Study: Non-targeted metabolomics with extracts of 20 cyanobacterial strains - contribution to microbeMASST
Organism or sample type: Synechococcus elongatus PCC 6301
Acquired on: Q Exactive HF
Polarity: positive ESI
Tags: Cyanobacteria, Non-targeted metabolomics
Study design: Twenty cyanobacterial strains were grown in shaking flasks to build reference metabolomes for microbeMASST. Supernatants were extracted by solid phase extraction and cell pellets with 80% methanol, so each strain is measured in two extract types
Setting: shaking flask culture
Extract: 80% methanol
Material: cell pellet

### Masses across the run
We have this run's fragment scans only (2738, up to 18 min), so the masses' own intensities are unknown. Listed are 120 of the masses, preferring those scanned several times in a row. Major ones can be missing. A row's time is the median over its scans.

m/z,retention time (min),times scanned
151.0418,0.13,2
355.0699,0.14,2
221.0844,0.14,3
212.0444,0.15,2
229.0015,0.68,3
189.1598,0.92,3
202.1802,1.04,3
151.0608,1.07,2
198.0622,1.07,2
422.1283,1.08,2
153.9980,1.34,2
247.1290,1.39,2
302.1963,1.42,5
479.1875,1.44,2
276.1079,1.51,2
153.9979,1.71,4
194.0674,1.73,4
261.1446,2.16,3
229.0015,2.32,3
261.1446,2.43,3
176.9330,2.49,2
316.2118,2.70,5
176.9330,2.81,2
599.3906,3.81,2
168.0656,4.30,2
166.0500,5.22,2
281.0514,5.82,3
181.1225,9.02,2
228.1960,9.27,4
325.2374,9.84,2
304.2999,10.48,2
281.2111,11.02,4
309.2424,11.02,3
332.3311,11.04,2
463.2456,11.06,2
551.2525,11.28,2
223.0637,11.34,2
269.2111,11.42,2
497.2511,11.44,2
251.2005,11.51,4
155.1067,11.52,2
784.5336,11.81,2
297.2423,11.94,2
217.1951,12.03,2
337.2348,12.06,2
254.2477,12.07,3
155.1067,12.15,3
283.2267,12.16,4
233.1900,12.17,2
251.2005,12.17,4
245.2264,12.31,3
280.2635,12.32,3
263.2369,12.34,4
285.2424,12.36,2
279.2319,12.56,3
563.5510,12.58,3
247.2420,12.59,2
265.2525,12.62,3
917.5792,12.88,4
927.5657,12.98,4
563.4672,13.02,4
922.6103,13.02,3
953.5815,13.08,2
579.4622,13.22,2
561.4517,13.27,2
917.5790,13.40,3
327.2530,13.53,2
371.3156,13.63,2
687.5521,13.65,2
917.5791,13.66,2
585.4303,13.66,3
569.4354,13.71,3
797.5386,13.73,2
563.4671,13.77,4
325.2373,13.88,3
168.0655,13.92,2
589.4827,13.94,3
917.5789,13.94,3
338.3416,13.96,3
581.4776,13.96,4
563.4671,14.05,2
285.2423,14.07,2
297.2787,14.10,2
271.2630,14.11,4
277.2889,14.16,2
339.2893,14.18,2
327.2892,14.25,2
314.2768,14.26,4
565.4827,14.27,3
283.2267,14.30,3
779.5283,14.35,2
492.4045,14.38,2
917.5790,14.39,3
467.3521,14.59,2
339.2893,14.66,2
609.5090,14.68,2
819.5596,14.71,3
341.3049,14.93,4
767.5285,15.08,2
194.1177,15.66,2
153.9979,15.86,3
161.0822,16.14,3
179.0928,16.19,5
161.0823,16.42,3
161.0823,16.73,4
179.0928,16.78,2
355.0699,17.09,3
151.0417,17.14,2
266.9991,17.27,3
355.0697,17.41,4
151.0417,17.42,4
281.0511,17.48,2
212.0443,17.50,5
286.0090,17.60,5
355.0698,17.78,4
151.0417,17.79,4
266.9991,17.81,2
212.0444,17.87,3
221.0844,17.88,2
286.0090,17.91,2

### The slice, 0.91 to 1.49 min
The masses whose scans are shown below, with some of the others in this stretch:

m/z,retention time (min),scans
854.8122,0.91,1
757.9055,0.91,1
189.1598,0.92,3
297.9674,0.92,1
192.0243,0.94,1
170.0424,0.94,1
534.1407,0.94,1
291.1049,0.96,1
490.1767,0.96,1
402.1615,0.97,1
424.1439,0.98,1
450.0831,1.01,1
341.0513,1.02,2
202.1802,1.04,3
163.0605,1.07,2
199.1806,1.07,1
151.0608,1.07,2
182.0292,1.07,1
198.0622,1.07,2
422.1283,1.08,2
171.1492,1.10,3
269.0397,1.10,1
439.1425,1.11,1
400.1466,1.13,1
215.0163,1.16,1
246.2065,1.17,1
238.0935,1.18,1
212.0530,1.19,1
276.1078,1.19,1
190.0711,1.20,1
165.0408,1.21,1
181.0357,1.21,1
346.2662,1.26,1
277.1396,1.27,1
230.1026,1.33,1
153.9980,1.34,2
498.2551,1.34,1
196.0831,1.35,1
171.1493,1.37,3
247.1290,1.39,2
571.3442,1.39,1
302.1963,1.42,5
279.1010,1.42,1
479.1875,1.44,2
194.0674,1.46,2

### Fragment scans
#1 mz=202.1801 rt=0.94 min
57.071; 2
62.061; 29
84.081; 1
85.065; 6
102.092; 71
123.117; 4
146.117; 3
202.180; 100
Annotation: Neutral formula C11H23NO2 ([M+H]+); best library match 4-Hydroxy-1-(2-hydroxyethyl)-2,2,6,6-tetramethylpiperidine, SMILES C1(C)(C)CC(O)CC(C)(C)N1CCO.
Annotated peaks: 62.061: C2H8NO+; 84.081: C5H10N+ tetrahydropyridinium (piperidine type); 85.065: C5H9O+; 102.092: C5H12NO+; 123.117: C9H15+; 146.117: C7H16NO2+ loss of C4H8; 202.180: C11H24NO2+ (precursor)

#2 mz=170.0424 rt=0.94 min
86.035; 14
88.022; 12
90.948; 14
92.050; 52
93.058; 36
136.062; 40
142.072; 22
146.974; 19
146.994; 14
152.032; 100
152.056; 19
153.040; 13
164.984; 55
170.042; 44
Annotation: Ion formula probably C5H9NNaO4+. This spectrum alone may not be enough to confirm it.

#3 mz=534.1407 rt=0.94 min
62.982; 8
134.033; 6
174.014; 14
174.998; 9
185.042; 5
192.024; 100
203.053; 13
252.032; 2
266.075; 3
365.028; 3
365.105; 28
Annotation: Formula only (level 4): C24H22F3N5O4S, [M+H]+.
Annotated peaks: 174.014: C5H5FN3OS+

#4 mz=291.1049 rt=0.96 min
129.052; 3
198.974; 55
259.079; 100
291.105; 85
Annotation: Ion formula probably C10H20NaO8+.

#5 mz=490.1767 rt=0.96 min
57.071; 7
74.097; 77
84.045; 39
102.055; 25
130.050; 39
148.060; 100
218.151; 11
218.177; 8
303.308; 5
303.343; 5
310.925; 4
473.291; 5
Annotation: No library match. Formula: undetermined. Fragments with one fitting formula: 102.055 C4H8NO2+, 84.045 C4H6NO+, 74.097 C4H12N+.

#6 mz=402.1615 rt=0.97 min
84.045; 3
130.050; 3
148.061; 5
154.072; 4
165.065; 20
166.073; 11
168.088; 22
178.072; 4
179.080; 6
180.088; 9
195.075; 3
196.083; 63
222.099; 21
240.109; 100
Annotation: Likely formula C15H23N5O8 ([M+H]+, ion C15H24N5O8+). Estimated probability 0.97. Class: Pteridines and derivatives.
Annotated peaks: 148.061: C5H10NO4+; 166.073: C6H8N5O+; 222.099: C9H12N5O2+
Candidates for C15H23N5O8 [M+H]+, with the chance of each: CC(OC1OC(CO)C(O)C(O)C1O)C(O)C1=Nc2c(nc(N)[nH]c2=O)NC1 (in silico): 0.17; something else: 0.83

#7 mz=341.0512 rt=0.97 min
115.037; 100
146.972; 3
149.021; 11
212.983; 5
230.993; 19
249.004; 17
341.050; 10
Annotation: Likely O=S(=O)(O)CC1OC(OCC(O)CO)C(O)C(O)C1O or a close isomer (C9H18O10S, [M+Na]+). Estimated probability 0.71. Class: Glycerolipids.
Annotated peaks: 115.037: C3H8NaO3+; 249.004: C6H10NaO7S+ loss of C3H8O3; 341.050: C9H18NaO10S+ (precursor)

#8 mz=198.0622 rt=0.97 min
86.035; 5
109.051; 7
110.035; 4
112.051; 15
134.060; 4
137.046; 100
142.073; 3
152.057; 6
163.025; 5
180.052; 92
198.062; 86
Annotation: Likely formula C6H7N5O3 ([M+H]+, ion C6H8N5O3+). Estimated probability 0.97.
Annotated peaks: 109.051: C4H5N4+ loss of C2H3NO3; 110.035: C4H4N3O+ loss of C2H4N2O2; 112.051: C4H6N3O+ loss of C2H2N2O2; 137.046: C5H5N4O+ loss of CH3NO2; 152.057: C5H6N5O+ loss of CH2O2; 180.052: C6H6N5O2+ loss of H2O; 198.062: C6H8N5O3+ (precursor)
Candidates for C6H7N5O3 [M+H]+, with the chance of each: CN1C(=O)NC2=NNC=NC2(O)C1=O: 0.33; 2-amino-4-hydroxy-9-methyl-1H-purine-6,8-dione, CN1C(=O)N=C2C(=O)NC(N)=NC21O: 0.04; something else: 0.63

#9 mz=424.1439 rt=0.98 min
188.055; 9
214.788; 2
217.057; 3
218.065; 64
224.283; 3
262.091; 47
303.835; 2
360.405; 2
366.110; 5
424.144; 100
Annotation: Elutes with scan 6, and the two masses fit one molecule, C15H23N5O8, as [M+H]+ there and [M+Na]+ here. So this ion is probably C15H23N5NaO8+.

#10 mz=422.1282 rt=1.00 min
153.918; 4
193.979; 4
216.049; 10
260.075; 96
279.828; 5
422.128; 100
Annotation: Likely formula C15H21N5O8 ([M+Na]+, ion C15H21N5NaO8+). This ion alone may not settle the call. Estimated probability 0.82.
Annotated peaks: 260.075: C8H15NNaO7+; 422.128: C15H21N5NaO8+ (precursor)

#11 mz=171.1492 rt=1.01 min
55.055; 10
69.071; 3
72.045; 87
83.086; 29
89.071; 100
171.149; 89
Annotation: Likely formula C9H18N2O ([M+H]+, ion C9H19N2O+). Estimated probability 0.90.
Annotated peaks: 55.055: C4H7+; 72.045: C3H6NO+ loss of C6H13N; 83.086: C6H11+ loss of C3H8N2O; 89.071: C3H9N2O+ loss of C6H10; 171.149: C9H19N2O+ (precursor)
Candidates for C9H18N2O [M+H]+, with the chance of each: 3-Cyclohexyl-1,1-dimethylurea, CN(C)C(=O)NC1CCCCC1: 0.28; something else: 0.72

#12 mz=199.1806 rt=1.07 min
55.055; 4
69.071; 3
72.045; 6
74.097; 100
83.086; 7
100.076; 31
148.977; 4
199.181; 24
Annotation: Likely formula C11H22N2O ([M+H]+, ion C11H23N2O+). Estimated probability 0.96. Class: Organic carbonic acids and derivatives.
Annotated peaks: 55.055: C4H7+; 72.045: C3H6NO+; 74.097: C4H12N+; 83.086: C6H11+; 100.076: C5H10NO+ loss of C6H13N; 199.181: C11H23N2O+ (precursor)
Candidates for C11H22N2O [M+H]+, with the chance of each: 3-cyclohexyl-1,1-diethylurea, CCN(CC)C(=O)NC1CCCCC1: 0.20; something else: 0.80

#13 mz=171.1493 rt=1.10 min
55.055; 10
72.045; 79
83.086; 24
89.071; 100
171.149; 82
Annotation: Likely formula C9H18N2O ([M+H]+, ion C9H19N2O+). Estimated probability 0.91.
Annotated peaks: 55.055: C4H7+; 72.045: C3H6NO+ loss of C6H13N; 83.086: C6H11+ loss of C3H8N2O; 89.071: C3H9N2O+ loss of C6H10; 171.149: C9H19N2O+ (precursor)
Candidates for C9H18N2O [M+H]+, with the chance of each: 3-Cyclohexyl-1,1-dimethylurea, CN(C)C(=O)NC1CCCCC1: 0.28; something else: 0.72

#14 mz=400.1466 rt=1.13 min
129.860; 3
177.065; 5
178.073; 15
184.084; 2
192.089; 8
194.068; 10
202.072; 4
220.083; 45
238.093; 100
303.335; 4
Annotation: Elutes with scan 10, and the two masses fit one molecule, C15H21N5O8, as [M+Na]+ there and [M+H]+ here. The ion is then C15H22N5O8+.
Annotated peaks: 178.073: C7H8N5O+; 192.089: C8H10N5O+; 194.068: C7H8N5O2+; 202.072: C8H12NO5+; 220.083: C9H10N5O2+
Candidates for C15H21N5O8 [M+H]+, with the chance of each: biopterin-a-glucoside, CC(OC1OC(CO)C(O)C(O)C1O)C(O)c1cnc2nc(N)[nH]c(=O)c2n1: 0.13; something else: 0.87

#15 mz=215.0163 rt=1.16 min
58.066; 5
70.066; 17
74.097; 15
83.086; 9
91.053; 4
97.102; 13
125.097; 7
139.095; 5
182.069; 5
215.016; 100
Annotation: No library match. Formula: undetermined.

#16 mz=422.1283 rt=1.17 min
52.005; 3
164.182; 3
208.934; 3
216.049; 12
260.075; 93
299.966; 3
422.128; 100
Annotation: Likely formula C15H21N5O8 ([M+Na]+, ion C15H21N5NaO8+). This ion alone may not settle the call. Estimated probability 0.92.

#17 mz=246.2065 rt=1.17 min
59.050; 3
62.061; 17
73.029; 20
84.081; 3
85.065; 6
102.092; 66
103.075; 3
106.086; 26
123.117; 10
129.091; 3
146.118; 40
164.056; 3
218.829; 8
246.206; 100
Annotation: Likely formula C13H27NO3 ([M+H]+, ion C13H28NO3+). Estimated probability 0.96.
Annotated peaks: 59.050: C3H7O+; 62.061: C2H8NO+; 73.029: C3H5O2+; 84.081: C5H10N+; 85.065: C5H9O+; 102.092: C5H12NO+; 103.075: C5H11O2+; 106.086: C4H12NO2+; 123.117: C9H15+; 129.091: C7H13O2+; 146.118: C7H16NO2+; 246.206: C13H28NO3+ (precursor)
Candidates for C13H27NO3 [M+H]+, with the chance of each: CC1(C)CC(O)CC(C)(C)N1CCOCCO (in silico): 0.18; CC1(C)CC(OCCO)CC(C)(C)N1CCO: 0.05; CC(C)(O)CON1C(C)(C)CC(O)CC1(C)C: 0.03; something else: 0.74

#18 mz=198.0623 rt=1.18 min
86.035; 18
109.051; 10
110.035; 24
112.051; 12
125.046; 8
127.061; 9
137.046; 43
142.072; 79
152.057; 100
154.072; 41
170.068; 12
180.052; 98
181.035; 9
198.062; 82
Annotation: Likely formula C6H7N5O3 ([M+H]+, ion C6H8N5O3+). Estimated probability 0.82.
Annotated peaks: 109.051: C4H5N4+ loss of C2H3NO3; 110.035: C4H4N3O+ loss of C2H4N2O2; 112.051: C4H6N3O+ loss of C2H2N2O2; 125.046: C4H5N4O+ loss of C2H3NO2; 127.061: C4H7N4O+ loss of C2HNO2; 137.046: C5H5N4O+ loss of CH3NO2; 152.057: C5H6N5O+ loss of CH2O2; 154.072: C5H8N5O+ loss of CO2; 170.068: C5H8N5O2+ loss of CO; 180.052: C6H6N5O2+ loss of H2O; 181.035: C6H5N4O3+ loss of NH3; 198.062: C6H8N5O3+ (precursor)
Candidates for C6H7N5O3 [M+H]+, with the chance of each: CN1C(=O)NC2=NNC=NC2(O)C1=O: 0.10; Nc1nc(=O)c2c([nH]1)NC(O)C(=O)N2 (in silico): 0.07; NC1=NC2=NCC(=O)NC2(O)C(=O)N1 (in silico): 0.05; something else: 0.78

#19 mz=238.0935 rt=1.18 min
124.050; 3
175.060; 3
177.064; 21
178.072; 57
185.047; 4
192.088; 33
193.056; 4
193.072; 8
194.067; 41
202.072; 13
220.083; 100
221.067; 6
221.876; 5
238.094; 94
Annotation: Biopterin, C9H11N5O3, [M+H]+, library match (level 2). SMILES CC(O)C(O)c1cnc2[nH]c(N)nc(=O)c2n1. (Organoheterocyclic compounds > Pteridines and derivatives).
Annotated peaks: 178.072: C7H8N5O+ loss of C2H4O2; 192.088: C8H10N5O+ loss of CH2O2; 194.067: C7H8N5O2+ loss of C2H4O; 202.072: C9H8N5O+ loss of 2 H2O; 220.083: C9H10N5O2+ loss of H2O; 221.067: C9H9N4O3+ loss of NH3; 238.094: C9H12N5O3+ (precursor)

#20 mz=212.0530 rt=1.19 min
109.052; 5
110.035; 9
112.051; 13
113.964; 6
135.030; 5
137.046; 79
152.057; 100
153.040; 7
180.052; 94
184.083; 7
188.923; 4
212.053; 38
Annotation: Likely N-acetyl-dl-glutamic acid, CC(=O)NC(CCC(=O)O)C(=O)O (C7H11NO5, [M+Na]+). Estimated probability 0.85. Class: Carboxylic acids and derivatives. This ion alone may not settle the call.
Annotated peaks: 137.046: C4H9O5+ loss of C3H2NNa; 152.057: C4H10NO5+ loss of C3HNa; 212.053: C7H11NNaO5+ (precursor)

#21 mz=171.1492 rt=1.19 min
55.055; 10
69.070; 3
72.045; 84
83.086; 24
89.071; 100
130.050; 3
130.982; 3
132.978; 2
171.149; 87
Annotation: Likely formula C9H18N2O ([M+H]+, ion C9H19N2O+). Estimated probability 0.90.
Annotated peaks: 55.055: C4H7+; 72.045: C3H6NO+ loss of C6H13N; 83.086: C6H11+ loss of C3H8N2O; 89.071: C3H9N2O+ loss of C6H10; 171.149: C9H19N2O+ (precursor)
Candidates for C9H18N2O [M+H]+, with the chance of each: 3-Cyclohexyl-1,1-dimethylurea, CN(C)C(=O)NC1CCCCC1: 0.28; something else: 0.72

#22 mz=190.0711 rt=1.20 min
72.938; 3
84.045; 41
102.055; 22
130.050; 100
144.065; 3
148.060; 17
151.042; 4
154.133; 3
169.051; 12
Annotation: Appears at about the same time as scan 20, and the two masses fit one molecule, C7H11NO5, as [M+Na]+ there and [M+H]+ here. Level 2: N-acetyl-dl-glutamic acid | C7H11NO5 | [M+H]+ | OC(C)=NC(CCC(=O)O)C(=O)O. Class: Organic acids and derivatives / Carboxylic acids and derivatives.
Annotated peaks: 84.045: C4H6NO+; 102.055: C4H8NO2+ loss of C3H4O3; 130.050: C5H8NO3+ from *CC(N=C(C)O)C(=O)O; 144.065: C6H10NO3+ loss of CH2O2; 148.060: C5H10NO4+ loss of C2H2O

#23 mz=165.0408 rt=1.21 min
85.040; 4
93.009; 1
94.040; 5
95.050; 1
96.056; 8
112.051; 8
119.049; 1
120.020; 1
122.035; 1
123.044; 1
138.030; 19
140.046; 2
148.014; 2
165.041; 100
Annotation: [M+H]+, C6H4N4O2, Oc1nc(O)c2nccnc2n1, Lumazine [level 2]. (Pteridines and derivatives).
Annotated peaks: 93.009: C4HN2O+ loss of C2H4N2O; 94.040: C4H4N3+ loss of C2HNO2; 122.035: C5H4N3O+ loss of HNCO; 138.030: C5H4N3O2+ loss of HCN; 165.041: C6H5N4O2+ (precursor)

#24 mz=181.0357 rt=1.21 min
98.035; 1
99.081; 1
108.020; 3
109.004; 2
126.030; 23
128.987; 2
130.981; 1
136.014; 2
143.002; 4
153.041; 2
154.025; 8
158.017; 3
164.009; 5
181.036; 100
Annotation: Likely formula C6H4N4O3 ([M+H]+, ion C6H5N4O3+). Estimated probability 0.95.
Annotated peaks: 98.035: C3H4N3O+ loss of C3HNO2; 108.020: C4H2N3O+ loss of C2H3NO2; 109.004: C4HN2O2+ loss of C2H4N2O; 126.030: C4H4N3O2+ loss of C2HNO; 153.041: C5H5N4O2+ loss of CO; 154.025: C5H4N3O3+ loss of HCN; 181.036: C6H5N4O3+ (precursor)
Candidates for C6H4N4O3 [M+H]+, with the chance of each: 6,7-dihydroxy-3H-pteridin-4-one, O=c1[nH]cnc2nc(O)c(O)nc12: 0.10; Violapterin, Oc1cnc2c(O)nc(O)nc2n1: 0.07; 2-amino-3H-pyrrolo[3,4-d]pyrimidine-4,5,7-trione, Nc1nc2c(c(=O)[nH]1)C(=O)NC2=O: 0.06; O=c1cnc2[nH]c(=O)[nH]c(=O)c2[nH]1: 0.05; 4-amino-1H-pyrrolo[3,4-d]pyrimidine-2,5,7-trione, Nc1nc(=O)[nH]c2c1C(=O)NC2=O: 0.03; something else: 0.69

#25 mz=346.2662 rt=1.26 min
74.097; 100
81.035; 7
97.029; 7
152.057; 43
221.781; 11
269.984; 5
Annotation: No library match. Formula: undetermined. Fragments with one fitting formula: 97.029 C5H5O2+, 74.097 C4H12N+.

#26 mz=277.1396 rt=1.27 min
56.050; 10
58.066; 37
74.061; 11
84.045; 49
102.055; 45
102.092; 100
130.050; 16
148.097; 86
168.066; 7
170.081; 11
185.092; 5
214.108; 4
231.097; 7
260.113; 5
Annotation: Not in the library, but it fragments like gamma-Glutamylleucine (CC(C)CC(NC(=O)CCC(N)C(=O)O)C(=O)O) offset by +15.9949 = +O. Likely C11H20N2O6, observed as [M+H]+. Treat the relationship as a lead only.
Annotated peaks: 56.050: C3H6N+; 84.045: C4H6NO+; 102.055: C4H8NO2+; 102.092: C5H12NO+; 130.050: C5H8NO3+; 148.097: C6H14NO3+; 214.108: C10H16NO4+ loss of CH5NO2; 260.113: C11H18NO6+ loss of NH3

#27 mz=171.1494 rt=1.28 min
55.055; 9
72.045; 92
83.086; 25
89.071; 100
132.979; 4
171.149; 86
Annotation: Likely formula C9H18N2O ([M+H]+, ion C9H19N2O+). Estimated probability 0.90.
Annotated peaks: 55.055: C4H7+; 72.045: C3H6NO+ loss of C6H13N; 83.086: C6H11+ loss of C3H8N2O; 89.071: C3H9N2O+ loss of C6H10; 171.149: C9H19N2O+ (precursor)
Candidates for C9H18N2O [M+H]+, with the chance of each: 3-Cyclohexyl-1,1-dimethylurea, CN(C)C(=O)NC1CCCCC1: 0.28; something else: 0.72

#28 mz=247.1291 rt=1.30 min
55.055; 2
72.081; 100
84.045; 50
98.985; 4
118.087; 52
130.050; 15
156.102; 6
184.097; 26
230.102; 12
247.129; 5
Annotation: Likely gamma-glutamylvaline, CC(C)C(NC(=O)CCC(N)C(=O)O)C(=O)O (C10H18N2O5, [M+H]+). Estimated probability 0.71. Class: Carboxylic acids and derivatives.
Annotated peaks: 72.081: C4H10N+ valine immonium; 84.045: C4H6NO+; 118.087: C5H12NO2+ from *NC(C(=O)O)C(C)C; 130.050: C5H8NO3+ from *C(=O)CCC(N)C(=O)O; 156.102: C8H14NO2+ loss of C2H5NO3; 184.097: C9H14NO3+ loss of CH5NO2; 230.102: C10H16NO5+ loss of NH3; 247.129: C10H19N2O5+ (precursor)
Candidates for C10H18N2O5 [M+H]+, with the chance of each: gamma-glutamylvaline, CC(C)C(NC(=O)CCC(N)C(=O)O)C(=O)O: 0.71; 2-amino-5-[[(1S)-1-carboxybutyl]amino]-5-oxopentanoic acid, CCCC(NC(=O)CCC(N)C(=O)O)C(=O)O: 0.04; something else: 0.25

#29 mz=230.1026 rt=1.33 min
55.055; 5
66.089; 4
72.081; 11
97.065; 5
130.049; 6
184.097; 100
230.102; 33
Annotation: Appears at about the same time as scan 28, and the two masses fit one molecule, C10H18N2O5, as [M+H]+ there and [M+H-NH3]+ here. That would make the ion C10H16NO5+.
Annotated peaks: 55.055: C4H7+; 72.081: C4H10N+; 97.065: C6H9O+; 130.049: C5H8NO3+; 184.097: C9H14NO3+ loss of CH2O2; 230.102: C10H16NO5+ (precursor)
Candidates for C10H15NO5 [M+H]+, with the chance of each: CC(C)C(C(=O)O)N1C(=O)CCC1C(=O)O (in silico): 0.16; CC(C)C(C(=O)O)N1CC(C(=O)O)CC1=O: 0.05; something else: 0.79

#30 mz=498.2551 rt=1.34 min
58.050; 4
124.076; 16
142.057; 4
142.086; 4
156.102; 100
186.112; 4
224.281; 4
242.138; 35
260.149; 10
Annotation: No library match. Formula: undetermined. Fragments with one fitting formula: 156.102 C8H14NO2+, 124.076 C7H10NO+.

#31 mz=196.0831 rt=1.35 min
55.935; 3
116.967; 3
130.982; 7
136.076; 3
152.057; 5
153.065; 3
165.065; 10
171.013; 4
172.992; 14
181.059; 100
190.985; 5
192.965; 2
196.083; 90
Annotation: Ion formula C7H10N5O2+; adduct and structure open. Possibly formed in the source. Estimated probability 0.94.
Annotated peaks: 152.057: C5H6N5O+ loss of C2H4O; 165.065: C6H7N5O+•; 181.059: C6H7N5O2+•; 196.083: C7H10N5O2+ (precursor)

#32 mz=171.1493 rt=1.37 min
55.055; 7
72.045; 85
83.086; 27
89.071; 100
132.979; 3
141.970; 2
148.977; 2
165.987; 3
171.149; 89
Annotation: Likely formula C9H18N2O ([M+H]+, ion C9H19N2O+). Estimated probability 0.91.
Annotated peaks: 55.055: C4H7+; 72.045: C3H6NO+ loss of C6H13N; 83.086: C6H11+ loss of C3H8N2O; 89.071: C3H9N2O+ loss of C6H10; 171.149: C9H19N2O+ (precursor)
Candidates for C9H18N2O [M+H]+, with the chance of each: 3-Cyclohexyl-1,1-dimethylurea, CN(C)C(=O)NC1CCCCC1: 0.28; something else: 0.72

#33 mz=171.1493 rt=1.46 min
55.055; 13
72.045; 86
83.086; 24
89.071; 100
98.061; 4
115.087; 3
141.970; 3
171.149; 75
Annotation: Likely formula C9H18N2O ([M+H]+, ion C9H19N2O+). Estimated probability 0.90.
Annotated peaks: 55.055: C4H7+; 72.045: C3H6NO+ loss of C6H13N; 83.086: C6H11+ loss of C3H8N2O; 89.071: C3H9N2O+ loss of C6H10; 98.061: C5H8NO+ loss of C4H11N; 171.149: C9H19N2O+ (precursor)
Candidates for C9H18N2O [M+H]+, with the chance of each: 3-Cyclohexyl-1,1-dimethylurea, CN(C)C(=O)NC1CCCCC1: 0.28; something else: 0.72

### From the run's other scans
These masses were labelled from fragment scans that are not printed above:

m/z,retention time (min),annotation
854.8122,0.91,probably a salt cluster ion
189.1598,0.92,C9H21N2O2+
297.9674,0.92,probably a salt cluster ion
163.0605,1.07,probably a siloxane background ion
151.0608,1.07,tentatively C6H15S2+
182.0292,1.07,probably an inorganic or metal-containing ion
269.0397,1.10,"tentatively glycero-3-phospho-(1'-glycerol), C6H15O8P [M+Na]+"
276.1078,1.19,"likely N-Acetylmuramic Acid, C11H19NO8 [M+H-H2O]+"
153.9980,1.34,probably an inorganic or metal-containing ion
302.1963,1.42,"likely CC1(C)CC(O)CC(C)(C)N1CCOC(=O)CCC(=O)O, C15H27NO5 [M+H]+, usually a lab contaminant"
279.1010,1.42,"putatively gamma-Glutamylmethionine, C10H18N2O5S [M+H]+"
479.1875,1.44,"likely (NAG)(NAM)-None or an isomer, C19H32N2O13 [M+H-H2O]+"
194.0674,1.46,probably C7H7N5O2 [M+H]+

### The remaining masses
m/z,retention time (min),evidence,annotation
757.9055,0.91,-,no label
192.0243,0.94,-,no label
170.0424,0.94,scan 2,tentatively C5H9NNaO4+
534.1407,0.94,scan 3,probably C24H22F3N5O4S [M+H]+
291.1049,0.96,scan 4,tentatively C10H20NaO8+
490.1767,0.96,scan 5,no label
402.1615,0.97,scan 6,probably C15H23N5O8 [M+H]+
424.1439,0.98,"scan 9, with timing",probably [M+Na]+ of the molecule that gives 402.1615 (C15H23N5O8)
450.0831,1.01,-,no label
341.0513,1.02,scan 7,"likely O=S(=O)(O)CC1OC(OCC(O)CO)C(O)C(O)C1O or an isomer, C9H18O10S [M+Na]+"
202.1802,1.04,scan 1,"putatively 4-Hydroxy-1-(2-hydroxyethyl)-2,2,6,6-tetramethylpiperidine, C11H23NO2 [M+H]+, usually a lab contaminant"
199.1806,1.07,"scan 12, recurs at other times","probably C11H22N2O [M+H]+ (perhaps background, or a peak's tail)"
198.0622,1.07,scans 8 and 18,probably C6H7N5O3 [M+H]+
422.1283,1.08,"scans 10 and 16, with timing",probably [M+Na]+ of the molecule that gives 400.1466 (C15H21N5O8)
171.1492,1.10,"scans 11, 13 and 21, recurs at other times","probably C9H18N2O [M+H]+ (perhaps background, or a peak's tail)"
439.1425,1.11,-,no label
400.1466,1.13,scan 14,probably C15H21N5O8 [M+H]+
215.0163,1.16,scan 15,no label
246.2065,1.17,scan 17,probably C13H27NO3 [M+H]+
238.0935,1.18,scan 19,"putatively Biopterin, C9H11N5O3 [M+H]+"
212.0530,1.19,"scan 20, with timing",probably [M+Na]+ of the molecule that gives 190.0711 (putatively N-acetyl-dl-glutamic acid)
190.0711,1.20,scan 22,"putatively N-acetyl-dl-glutamic acid, C7H11NO5 [M+H]+"
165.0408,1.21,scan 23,"putatively Lumazine, C6H4N4O2 [M+H]+"
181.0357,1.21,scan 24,probably C6H4N4O3 [M+H]+
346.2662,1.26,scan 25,no label
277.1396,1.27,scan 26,probably C11H20N2O6 [M+H]+
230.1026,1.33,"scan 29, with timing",probably [M+H-NH3]+ of the molecule that gives 247.1290 (likely gamma-glutamylvaline)
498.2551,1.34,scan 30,no label
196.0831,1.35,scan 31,probably C7H10N5O2+
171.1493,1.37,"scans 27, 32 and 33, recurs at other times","probably C9H18N2O [M+H]+ (perhaps background, or a peak's tail)"
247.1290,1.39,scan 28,"likely gamma-glutamylvaline, C10H18N2O5 [M+H]+"
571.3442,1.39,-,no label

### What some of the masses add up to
- At 0.97 min, 2 masses probably come from one molecule, C15H23N5O8: 402.1615 [M+H]+ and 424.1439 [M+Na]+.
- At 1.13 min, 2 masses probably come from one molecule, C15H21N5O8: 400.1466 [M+H]+ and 422.1283 [M+Na]+.
- At 1.20 min, 2 masses probably come from one molecule, putatively N-acetyl-dl-glutamic acid (C7H11NO5): 190.0711 [M+H]+ and 212.0530 [M+Na]+.
- At 1.39 min, 2 masses probably come from one molecule, likely gamma-glutamylvaline (C10H18N2O5): 247.1290 [M+H]+ and 230.1026 [M+H-NH3]+.